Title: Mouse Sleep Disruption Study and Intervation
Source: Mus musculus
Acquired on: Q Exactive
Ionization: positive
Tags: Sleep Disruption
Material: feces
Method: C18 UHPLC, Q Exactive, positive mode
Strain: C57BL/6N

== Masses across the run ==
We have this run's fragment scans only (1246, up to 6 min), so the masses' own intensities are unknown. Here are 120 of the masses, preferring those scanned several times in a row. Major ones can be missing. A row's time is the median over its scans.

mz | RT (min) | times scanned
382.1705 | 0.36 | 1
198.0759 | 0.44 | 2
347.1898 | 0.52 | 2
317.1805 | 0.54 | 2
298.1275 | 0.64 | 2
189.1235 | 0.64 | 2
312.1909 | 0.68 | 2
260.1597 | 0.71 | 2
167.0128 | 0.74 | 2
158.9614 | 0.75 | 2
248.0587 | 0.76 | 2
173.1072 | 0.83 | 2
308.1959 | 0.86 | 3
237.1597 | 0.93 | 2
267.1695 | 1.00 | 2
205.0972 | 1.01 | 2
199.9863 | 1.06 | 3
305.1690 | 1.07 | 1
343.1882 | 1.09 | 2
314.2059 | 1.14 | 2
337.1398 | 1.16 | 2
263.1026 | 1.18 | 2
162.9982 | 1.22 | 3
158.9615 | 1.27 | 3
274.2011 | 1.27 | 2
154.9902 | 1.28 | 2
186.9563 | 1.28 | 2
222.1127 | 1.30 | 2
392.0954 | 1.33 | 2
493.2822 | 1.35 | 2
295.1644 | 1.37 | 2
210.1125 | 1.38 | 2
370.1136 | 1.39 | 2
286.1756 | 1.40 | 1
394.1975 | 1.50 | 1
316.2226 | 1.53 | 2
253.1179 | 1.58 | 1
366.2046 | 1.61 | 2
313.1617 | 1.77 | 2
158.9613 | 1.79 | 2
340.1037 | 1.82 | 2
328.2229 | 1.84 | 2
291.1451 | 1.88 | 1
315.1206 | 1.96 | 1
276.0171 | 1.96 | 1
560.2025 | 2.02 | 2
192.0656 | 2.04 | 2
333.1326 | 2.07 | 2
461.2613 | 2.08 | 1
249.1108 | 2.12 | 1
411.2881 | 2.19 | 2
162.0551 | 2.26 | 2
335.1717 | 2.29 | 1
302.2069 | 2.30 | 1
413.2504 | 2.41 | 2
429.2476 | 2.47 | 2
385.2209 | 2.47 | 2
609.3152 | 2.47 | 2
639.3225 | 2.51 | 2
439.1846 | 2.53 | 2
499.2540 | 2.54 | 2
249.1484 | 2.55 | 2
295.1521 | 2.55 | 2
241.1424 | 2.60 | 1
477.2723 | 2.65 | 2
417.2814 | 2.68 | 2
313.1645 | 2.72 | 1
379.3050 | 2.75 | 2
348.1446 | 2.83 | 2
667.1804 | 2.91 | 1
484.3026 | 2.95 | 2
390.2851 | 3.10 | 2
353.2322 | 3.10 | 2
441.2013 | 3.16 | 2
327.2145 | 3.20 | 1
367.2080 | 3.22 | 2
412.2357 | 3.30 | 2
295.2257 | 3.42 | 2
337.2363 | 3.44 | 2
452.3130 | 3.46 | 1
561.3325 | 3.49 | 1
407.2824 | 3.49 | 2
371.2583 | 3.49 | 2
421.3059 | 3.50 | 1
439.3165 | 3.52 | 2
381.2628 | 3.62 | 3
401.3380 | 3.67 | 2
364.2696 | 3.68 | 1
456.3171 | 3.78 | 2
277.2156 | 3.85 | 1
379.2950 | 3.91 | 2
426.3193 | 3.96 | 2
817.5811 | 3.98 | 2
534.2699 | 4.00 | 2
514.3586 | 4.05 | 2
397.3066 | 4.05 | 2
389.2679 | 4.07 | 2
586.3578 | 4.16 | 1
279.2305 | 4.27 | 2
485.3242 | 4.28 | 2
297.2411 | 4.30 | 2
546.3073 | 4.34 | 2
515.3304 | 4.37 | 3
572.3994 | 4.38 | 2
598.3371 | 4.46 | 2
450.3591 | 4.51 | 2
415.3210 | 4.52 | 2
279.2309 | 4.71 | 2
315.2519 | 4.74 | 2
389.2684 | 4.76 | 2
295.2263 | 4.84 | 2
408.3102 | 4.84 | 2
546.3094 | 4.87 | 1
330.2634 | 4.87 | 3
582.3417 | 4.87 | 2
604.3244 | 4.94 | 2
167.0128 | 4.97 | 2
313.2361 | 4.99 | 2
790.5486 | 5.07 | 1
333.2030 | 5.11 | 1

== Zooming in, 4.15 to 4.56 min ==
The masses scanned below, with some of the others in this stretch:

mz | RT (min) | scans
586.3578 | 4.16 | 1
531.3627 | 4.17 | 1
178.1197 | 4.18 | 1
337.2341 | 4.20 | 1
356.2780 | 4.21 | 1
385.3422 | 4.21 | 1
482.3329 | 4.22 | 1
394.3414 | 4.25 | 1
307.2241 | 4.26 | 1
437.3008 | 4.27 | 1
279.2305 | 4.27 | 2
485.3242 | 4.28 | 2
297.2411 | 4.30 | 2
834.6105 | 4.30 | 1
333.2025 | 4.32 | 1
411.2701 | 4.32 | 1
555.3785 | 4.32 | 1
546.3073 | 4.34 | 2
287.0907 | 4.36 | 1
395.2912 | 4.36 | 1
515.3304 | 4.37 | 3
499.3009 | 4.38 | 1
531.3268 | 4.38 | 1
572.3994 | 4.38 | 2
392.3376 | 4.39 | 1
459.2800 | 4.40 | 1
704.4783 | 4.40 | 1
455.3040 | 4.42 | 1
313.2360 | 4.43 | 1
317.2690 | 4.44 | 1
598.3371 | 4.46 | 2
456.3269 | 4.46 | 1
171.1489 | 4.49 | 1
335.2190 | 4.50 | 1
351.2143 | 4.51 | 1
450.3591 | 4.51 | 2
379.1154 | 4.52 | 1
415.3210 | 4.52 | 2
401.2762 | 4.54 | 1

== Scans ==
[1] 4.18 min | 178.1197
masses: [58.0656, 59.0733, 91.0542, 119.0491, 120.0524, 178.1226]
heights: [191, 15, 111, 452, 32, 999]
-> C11H16NO+; most likely C11H15NO as [M+H]+. No structure assigned.
Peak formulas, by exact mass:
  58.0656: C3H8N+
  91.0542: C7H7+ (C4H9NO lost)
  119.0491: C8H7O+ (C3H9N lost)
  178.1226: precursor

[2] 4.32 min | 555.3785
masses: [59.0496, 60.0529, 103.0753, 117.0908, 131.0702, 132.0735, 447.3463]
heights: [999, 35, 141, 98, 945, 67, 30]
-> Small ions: 59.0496 C3H7O+. Candidate ion formulas, none certain: C33H51N2O5+ 0.38. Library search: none.

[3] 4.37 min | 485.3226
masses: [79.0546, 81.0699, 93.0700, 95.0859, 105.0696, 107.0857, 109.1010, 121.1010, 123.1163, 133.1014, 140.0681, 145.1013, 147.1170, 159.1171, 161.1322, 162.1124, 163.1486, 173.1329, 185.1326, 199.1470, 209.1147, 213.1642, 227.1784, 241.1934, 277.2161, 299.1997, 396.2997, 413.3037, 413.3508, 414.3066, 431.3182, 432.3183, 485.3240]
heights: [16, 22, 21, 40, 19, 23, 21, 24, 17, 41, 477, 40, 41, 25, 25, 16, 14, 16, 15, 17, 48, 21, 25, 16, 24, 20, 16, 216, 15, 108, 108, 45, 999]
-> Best ion formula, uncertain: C30H45O5+. A better scan would help confirm this.

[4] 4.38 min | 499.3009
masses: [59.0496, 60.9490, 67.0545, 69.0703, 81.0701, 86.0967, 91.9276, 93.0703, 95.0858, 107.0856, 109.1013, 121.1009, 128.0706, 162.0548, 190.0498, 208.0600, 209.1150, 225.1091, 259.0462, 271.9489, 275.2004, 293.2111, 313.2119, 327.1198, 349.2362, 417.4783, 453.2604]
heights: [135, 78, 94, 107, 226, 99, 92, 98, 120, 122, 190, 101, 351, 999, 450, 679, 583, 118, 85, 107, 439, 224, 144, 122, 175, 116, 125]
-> Best ion formula, uncertain: C30H43O6+. A better scan would help confirm this.

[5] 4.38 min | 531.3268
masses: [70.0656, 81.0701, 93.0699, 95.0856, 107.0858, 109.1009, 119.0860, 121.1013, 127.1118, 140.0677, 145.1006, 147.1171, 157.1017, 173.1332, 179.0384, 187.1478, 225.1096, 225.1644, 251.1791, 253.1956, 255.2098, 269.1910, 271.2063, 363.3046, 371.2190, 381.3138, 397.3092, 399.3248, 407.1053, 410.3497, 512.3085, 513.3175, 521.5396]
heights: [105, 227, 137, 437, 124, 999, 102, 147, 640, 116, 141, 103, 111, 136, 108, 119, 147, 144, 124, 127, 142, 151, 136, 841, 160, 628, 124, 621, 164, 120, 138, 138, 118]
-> Neutral losses: H2O to 513.3175. Small ions: 173.1332 C13H17+, 157.1017 C12H13+, 147.1171 C11H15+, 145.1006 C11H13+, 121.1013 C9H13+, 119.0860 C9H11+, 109.1009 C8H13+, 107.0858 C8H11+, 95.0856 C7H11+, 93.0699 C7H9+, 81.0701 C6H9+, 70.0656 C4H8N+. Formula: undetermined. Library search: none.

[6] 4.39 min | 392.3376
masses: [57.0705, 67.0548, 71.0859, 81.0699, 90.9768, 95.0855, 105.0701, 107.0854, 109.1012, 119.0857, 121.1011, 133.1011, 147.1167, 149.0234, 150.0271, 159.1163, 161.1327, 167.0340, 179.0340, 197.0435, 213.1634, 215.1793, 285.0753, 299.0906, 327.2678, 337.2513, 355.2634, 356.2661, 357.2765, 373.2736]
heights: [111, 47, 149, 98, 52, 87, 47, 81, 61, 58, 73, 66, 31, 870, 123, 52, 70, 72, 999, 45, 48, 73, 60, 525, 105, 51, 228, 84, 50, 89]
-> Small ions: 161.1327 C12H17+, 159.1163 C12H15+, 133.1011 C10H13+, 121.1011 C9H13+, 119.0857 C9H11+, 109.1012 C8H13+, 107.0854 C8H11+, 95.0855 C7H11+, 81.0699 C6H9+, 71.0859 C5H11+, 57.0705 C4H9+. Formula: undetermined. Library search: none.

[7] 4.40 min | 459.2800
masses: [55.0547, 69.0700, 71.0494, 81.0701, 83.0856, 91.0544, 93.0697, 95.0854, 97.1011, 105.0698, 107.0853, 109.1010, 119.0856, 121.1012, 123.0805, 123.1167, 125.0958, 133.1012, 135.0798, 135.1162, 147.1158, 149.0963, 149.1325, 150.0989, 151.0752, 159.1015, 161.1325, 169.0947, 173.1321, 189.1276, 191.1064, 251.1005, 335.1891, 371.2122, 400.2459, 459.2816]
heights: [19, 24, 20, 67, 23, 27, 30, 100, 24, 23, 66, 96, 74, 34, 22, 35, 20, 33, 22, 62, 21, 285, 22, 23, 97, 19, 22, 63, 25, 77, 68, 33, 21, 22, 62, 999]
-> Small ions: 173.1321 C13H17+, 161.1325 C12H17+, 149.1325 C11H17+, 133.1012 C10H13+, 123.1167 C9H15+, 121.1012 C9H13+, 119.0856 C9H11+, 109.1010 C8H13+, 107.0853 C8H11+, 105.0698 C8H9+, 97.1011 C7H13+, 95.0854 C7H11+, 93.0697 C7H9+, 91.0544 C7H7+, 83.0856 C6H11+, 81.0701 C6H9+, 69.0700 C5H9+, 55.0547 C4H7+. Formula: undetermined. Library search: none.

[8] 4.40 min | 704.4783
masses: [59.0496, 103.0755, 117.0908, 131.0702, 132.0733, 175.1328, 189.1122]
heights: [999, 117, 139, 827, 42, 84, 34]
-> Small ions: 59.0496 C3H7O+. Candidate ion formulas, none certain: C33H70NO14+ 0.16. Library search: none.

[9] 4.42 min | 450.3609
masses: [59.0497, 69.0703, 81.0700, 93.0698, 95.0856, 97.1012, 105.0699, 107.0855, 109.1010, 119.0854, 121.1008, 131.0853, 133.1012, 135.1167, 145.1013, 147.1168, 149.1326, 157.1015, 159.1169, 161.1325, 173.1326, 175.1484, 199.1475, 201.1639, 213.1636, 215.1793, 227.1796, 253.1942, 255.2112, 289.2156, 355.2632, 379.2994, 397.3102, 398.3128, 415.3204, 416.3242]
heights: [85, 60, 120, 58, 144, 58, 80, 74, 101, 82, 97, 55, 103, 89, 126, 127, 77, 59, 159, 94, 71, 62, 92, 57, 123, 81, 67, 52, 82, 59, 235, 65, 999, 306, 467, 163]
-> C27H48NO4+; most likely C27H44O4 as [M+NH4]+. No structure assigned. Class: Steroids and steroid derivatives.
Ranked candidates for C27H44O4 [M+NH4]+:
  3beta,7alpha-Dihydroxy-5-cholestenoate, CC(CCCC(C)C1CCC2C3C(O)C=C4CC(O)CCC4(C)C3CCC12C)C(=O)O 0.17
  CC(CCCC(C)C1CCC2C3=CCC4CC(O)CCC4(C)C3CC(O)C21C)C(=O)O (in silico) 0.03
  none of these 0.80
Peak formulas, by exact mass:
  59.0497: C3H7O+
  69.0703: C5H9+
  81.0700: C6H9+
  93.0698: C7H9+
  95.0856: C7H11+
  97.1012: C7H13+
  105.0699: C8H9+
  107.0855: C8H11+
  109.1010: C8H13+
  119.0854: C9H11+
  121.1008: C9H13+
  131.0853: C10H11+
  133.1012: C10H13+
  135.1167: C10H15+
  145.1013: C11H13+
  147.1168: C11H15+
  149.1326: C11H17+
  157.1015: C12H13+
  159.1169: C12H15+
  161.1325: C12H17+
  173.1326: C13H17+
  175.1484: C13H19+
  199.1475: C15H19+
  201.1639: C15H21+
  213.1636: C16H21+
  215.1793: C16H23+
  227.1796: C17H23+
  289.2156: C19H29O2+
  355.2632: C24H35O2+
  379.2994: C27H39O+
  397.3102: C27H41O2+ (2 H2O + NH3 lost)
  415.3204: C27H43O3+ (H2O + NH3 lost)

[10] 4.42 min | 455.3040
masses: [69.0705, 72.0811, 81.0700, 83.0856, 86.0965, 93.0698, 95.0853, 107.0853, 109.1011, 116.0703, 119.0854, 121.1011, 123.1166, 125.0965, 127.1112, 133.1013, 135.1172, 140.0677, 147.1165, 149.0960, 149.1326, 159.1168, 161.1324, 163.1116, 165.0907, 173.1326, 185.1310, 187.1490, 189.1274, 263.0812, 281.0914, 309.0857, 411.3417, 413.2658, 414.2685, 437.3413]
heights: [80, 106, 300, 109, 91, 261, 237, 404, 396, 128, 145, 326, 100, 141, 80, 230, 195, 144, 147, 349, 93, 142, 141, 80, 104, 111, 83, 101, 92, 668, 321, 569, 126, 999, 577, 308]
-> Small ions: 173.1326 C13H17+, 161.1324 C12H17+, 159.1168 C12H15+, 149.1326 C11H17+, 147.1165 C11H15+, 135.1172 C10H15+, 133.1013 C10H13+, 123.1166 C9H15+, 121.1011 C9H13+, 119.0854 C9H11+, 116.0703 C5H10NO2+, 109.1011 C8H13+, 107.0853 C8H11+, 95.0853 C7H11+, 93.0698 C7H9+, 86.0965 C5H12N+, 83.0856 C6H11+, 81.0700 C6H9+, 72.0811 C4H10N+, 69.0705 C5H9+. Formula: undetermined. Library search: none.

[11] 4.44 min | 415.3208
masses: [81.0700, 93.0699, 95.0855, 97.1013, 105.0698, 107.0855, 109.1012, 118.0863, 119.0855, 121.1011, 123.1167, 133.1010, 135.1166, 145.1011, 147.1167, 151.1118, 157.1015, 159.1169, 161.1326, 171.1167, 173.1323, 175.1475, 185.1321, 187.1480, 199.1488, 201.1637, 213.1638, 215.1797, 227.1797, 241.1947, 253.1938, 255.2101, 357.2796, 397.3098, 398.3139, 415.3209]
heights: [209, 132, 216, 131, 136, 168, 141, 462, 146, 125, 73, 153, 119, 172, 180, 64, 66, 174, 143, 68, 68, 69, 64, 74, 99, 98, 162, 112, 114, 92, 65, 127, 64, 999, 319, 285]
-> Comes out with scan 9, and the two masses fit one molecule, C27H44O4, as [M+NH4]+ there and [M+H-H2O]+ here. From this scan alone: [M+H-2H2O]+ of C27H46O5; probably trihydroxycholestanoic acid, CC(CCCC(C)C1CCC2C3C(O)CC4CC(O)CCC4(C)C3CC(O)C12C)C(=O)O or a near isomer. Class: Steroids and steroid derivatives.
Ranked candidates for C27H46O5 [M+H-2H2O]+:
  trihydroxycholestanoic acid, CC(CCCC(C)C1CCC2C3C(O)CC4CC(O)CCC4(C)C3CC(O)C12C)C(=O)O 0.20
  CC(CCCC(C)C1CC(O)C2C3C(O)CC4CC(O)CCC4(C)C3CCC12C)C(=O)O 0.06
  CCC1C(O)C2C(CC(O)C3(C)C(C(C)CC(C)C(=O)O)CCC23)C2(C)CCC(O)CC12 0.04
  none of these 0.70
Peak formulas, by exact mass:
  81.0700: C6H9+
  93.0699: C7H9+
  95.0855: C7H11+
  97.1013: C7H13+
  105.0698: C8H9+
  107.0855: C8H11+
  109.1012: C8H13+
  119.0855: C9H11+
  121.1011: C9H13+
  123.1167: C9H15+
  133.1010: C10H13+
  135.1166: C10H15+
  145.1011: C11H13+
  147.1167: C11H15+
  151.1118: C10H15O+
  157.1015: C12H13+
  159.1169: C12H15+
  161.1326: C12H17+
  171.1167: C13H15+
  173.1323: C13H17+
  175.1475: C13H19+
  185.1321: C14H17+
  187.1480: C14H19+
  199.1488: C15H19+
  201.1637: C15H21+
  213.1638: C16H21+
  215.1797: C16H23+
  227.1797: C17H23+
  241.1947: C18H25+
  253.1938: C19H25+
  255.2101: C19H27+
  357.2796: C24H37O2+ (C3H6O lost)
  397.3098: C27H41O2+ (H2O lost)
  415.3209: precursor

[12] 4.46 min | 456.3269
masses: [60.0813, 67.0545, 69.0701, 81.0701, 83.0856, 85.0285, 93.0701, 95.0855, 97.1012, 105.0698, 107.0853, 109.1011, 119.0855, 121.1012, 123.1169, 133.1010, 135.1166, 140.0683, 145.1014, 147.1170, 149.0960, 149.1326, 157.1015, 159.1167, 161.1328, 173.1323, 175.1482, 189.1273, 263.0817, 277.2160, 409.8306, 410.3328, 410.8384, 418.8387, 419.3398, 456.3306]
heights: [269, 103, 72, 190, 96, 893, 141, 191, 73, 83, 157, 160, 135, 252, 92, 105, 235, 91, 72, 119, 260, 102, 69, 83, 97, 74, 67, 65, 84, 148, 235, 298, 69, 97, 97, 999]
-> A weak lead: CAR 18:2;O2, C25H45NO6, [M+H]+.
Peak formulas, by exact mass:
  60.0813: C3H10N+
  67.0545: C5H7+
  69.0701: C5H9+
  81.0701: C6H9+
  83.0856: C6H11+
  85.0285: C4H5O2+
  93.0701: C7H9+
  95.0855: C7H11+
  97.1012: C7H13+
  105.0698: C8H9+
  107.0853: C8H11+
  109.1011: C8H13+
  119.0855: C9H11+
  121.1012: C9H13+
  123.1169: C9H15+
  133.1010: C10H13+
  135.1166: C10H15+
  145.1014: C11H13+
  147.1170: C11H15+
  149.0960: C10H13O+
  149.1326: C11H17+
  157.1015: C12H13+
  159.1167: C12H15+
  161.1328: C12H17+
  173.1323: C13H17+
  175.1482: C13H19+
  189.1273: C13H17O+
  277.2160: C18H29O2+
  456.3306: precursor

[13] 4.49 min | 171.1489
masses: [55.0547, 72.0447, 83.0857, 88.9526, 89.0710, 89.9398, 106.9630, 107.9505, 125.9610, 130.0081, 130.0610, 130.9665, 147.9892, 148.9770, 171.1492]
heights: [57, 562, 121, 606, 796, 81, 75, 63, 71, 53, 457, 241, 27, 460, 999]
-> C9H19N2O+; most likely C9H18N2O as [M+H]+. No structure assigned.

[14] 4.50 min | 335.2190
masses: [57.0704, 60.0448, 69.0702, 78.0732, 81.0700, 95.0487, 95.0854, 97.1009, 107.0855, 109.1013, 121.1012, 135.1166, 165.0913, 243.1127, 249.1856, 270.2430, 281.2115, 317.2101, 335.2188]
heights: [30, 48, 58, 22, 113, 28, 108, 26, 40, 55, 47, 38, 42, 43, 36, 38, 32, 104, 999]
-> C20H31O4+; most likely C20H30O4 as [M+H]+. No structure assigned. A better scan would help confirm this.
Ranked candidates for C20H30O4 [M+H]+:
  C=CC1(C)CC(O)C2(CCC3C(C)(C(=O)O)CCCC3(C)C2=O)C1 0.10
  CC1(C(=O)O)CCCC2(C)C3CCC4CC3(CCC12)CC4C(=O)O 0.04
  CC(C)C1=CC23CCC4C(C)(C(=O)O)CCCC4(C)C2CC1OO3 0.04
  CC1C(=O)C23CCC4C(C)(C(=O)O)CCCC4(C)C2(O)CCC1C3 0.03
  none of these 0.79
Peak formulas, by exact mass:
  57.0704: C4H9+
  69.0702: C5H9+
  81.0700: C6H9+
  95.0487: C6H7O+
  95.0854: C7H11+
  97.1009: C7H13+
  107.0855: C8H11+
  109.1013: C8H13+
  121.1012: C9H13+
  135.1166: C10H15+
  165.0913: C10H13O2+
  249.1856: C16H25O2+ (C4H6O2 lost)
  281.2115: C17H29O3+ (C3H2O lost)
  317.2101: C20H29O3+ (H2O lost)
  335.2188: precursor

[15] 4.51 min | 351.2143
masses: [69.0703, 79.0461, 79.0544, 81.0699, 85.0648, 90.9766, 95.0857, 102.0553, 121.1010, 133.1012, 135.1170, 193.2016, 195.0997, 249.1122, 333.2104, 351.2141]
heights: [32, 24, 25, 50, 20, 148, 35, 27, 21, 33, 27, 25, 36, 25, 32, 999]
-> Best ion formula, uncertain: C20H31O5+. A better scan would help confirm this.

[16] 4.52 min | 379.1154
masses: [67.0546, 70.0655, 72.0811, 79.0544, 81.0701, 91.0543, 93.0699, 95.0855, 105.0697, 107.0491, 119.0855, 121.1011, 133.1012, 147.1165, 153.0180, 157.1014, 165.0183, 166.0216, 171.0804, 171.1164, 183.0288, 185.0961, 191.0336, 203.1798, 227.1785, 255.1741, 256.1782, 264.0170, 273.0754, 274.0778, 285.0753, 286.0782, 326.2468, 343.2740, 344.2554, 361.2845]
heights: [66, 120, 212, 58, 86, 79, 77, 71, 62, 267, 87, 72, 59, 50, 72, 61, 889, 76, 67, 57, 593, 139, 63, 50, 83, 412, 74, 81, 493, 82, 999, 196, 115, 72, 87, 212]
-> Small ions: 171.1164 C13H15+, 157.1014 C12H13+, 147.1165 C11H15+, 133.1012 C10H13+, 121.1011 C9H13+, 119.0855 C9H11+, 105.0697 C8H9+, 95.0855 C7H11+, 93.0699 C7H9+, 91.0543 C7H7+, 81.0701 C6H9+, 79.0544 C6H7+, 72.0811 C4H10N+, 70.0655 C4H8N+, 67.0546 C5H7+. Formula: undetermined. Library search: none.

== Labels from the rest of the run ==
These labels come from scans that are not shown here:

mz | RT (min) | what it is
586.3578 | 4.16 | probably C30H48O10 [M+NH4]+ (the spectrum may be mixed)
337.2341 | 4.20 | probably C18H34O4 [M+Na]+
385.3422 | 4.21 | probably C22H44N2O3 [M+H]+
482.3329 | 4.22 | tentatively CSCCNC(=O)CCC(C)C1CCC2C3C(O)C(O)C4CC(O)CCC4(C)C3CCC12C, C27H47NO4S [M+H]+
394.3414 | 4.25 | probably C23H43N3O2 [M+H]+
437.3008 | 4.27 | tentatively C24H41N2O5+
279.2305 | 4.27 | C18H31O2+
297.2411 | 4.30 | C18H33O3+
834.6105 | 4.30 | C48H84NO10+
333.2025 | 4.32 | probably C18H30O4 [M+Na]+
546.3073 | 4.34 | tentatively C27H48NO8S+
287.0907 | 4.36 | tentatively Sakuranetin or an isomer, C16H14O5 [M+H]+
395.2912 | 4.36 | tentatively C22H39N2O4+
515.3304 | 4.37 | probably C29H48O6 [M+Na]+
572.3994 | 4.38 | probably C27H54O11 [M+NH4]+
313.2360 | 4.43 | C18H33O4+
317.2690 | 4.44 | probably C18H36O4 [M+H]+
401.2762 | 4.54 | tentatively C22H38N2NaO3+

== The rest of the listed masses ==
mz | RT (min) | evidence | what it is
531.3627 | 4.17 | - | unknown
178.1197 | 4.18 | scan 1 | probably C11H15NO [M+H]+
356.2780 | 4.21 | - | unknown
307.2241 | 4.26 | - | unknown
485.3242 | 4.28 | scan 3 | tentatively C30H45O5+
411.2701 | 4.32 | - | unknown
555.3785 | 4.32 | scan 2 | unknown
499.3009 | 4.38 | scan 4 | tentatively C30H43O6+
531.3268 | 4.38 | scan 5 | unknown
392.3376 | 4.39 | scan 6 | unknown
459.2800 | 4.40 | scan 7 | unknown
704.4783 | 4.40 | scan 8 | unknown
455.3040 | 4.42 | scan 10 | unknown
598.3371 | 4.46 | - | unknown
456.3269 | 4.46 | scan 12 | tentatively CAR 18:2;O2, C25H45NO6 [M+H]+
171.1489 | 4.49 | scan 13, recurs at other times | probably C9H18N2O [M+H]+ (perhaps background, or a peak's tail)
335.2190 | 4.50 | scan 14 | probably C20H30O4 [M+H]+
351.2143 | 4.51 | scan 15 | tentatively C20H31O5+
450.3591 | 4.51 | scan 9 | probably C27H44O4 [M+NH4]+
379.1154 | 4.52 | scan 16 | unknown
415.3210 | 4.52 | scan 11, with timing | likely trihydroxycholestanoic acid or an isomer, C27H46O5 [M+H-2H2O]+, though it may just be [M+H-H2O]+ of the molecule that gives 450.3591 (C27H44O4)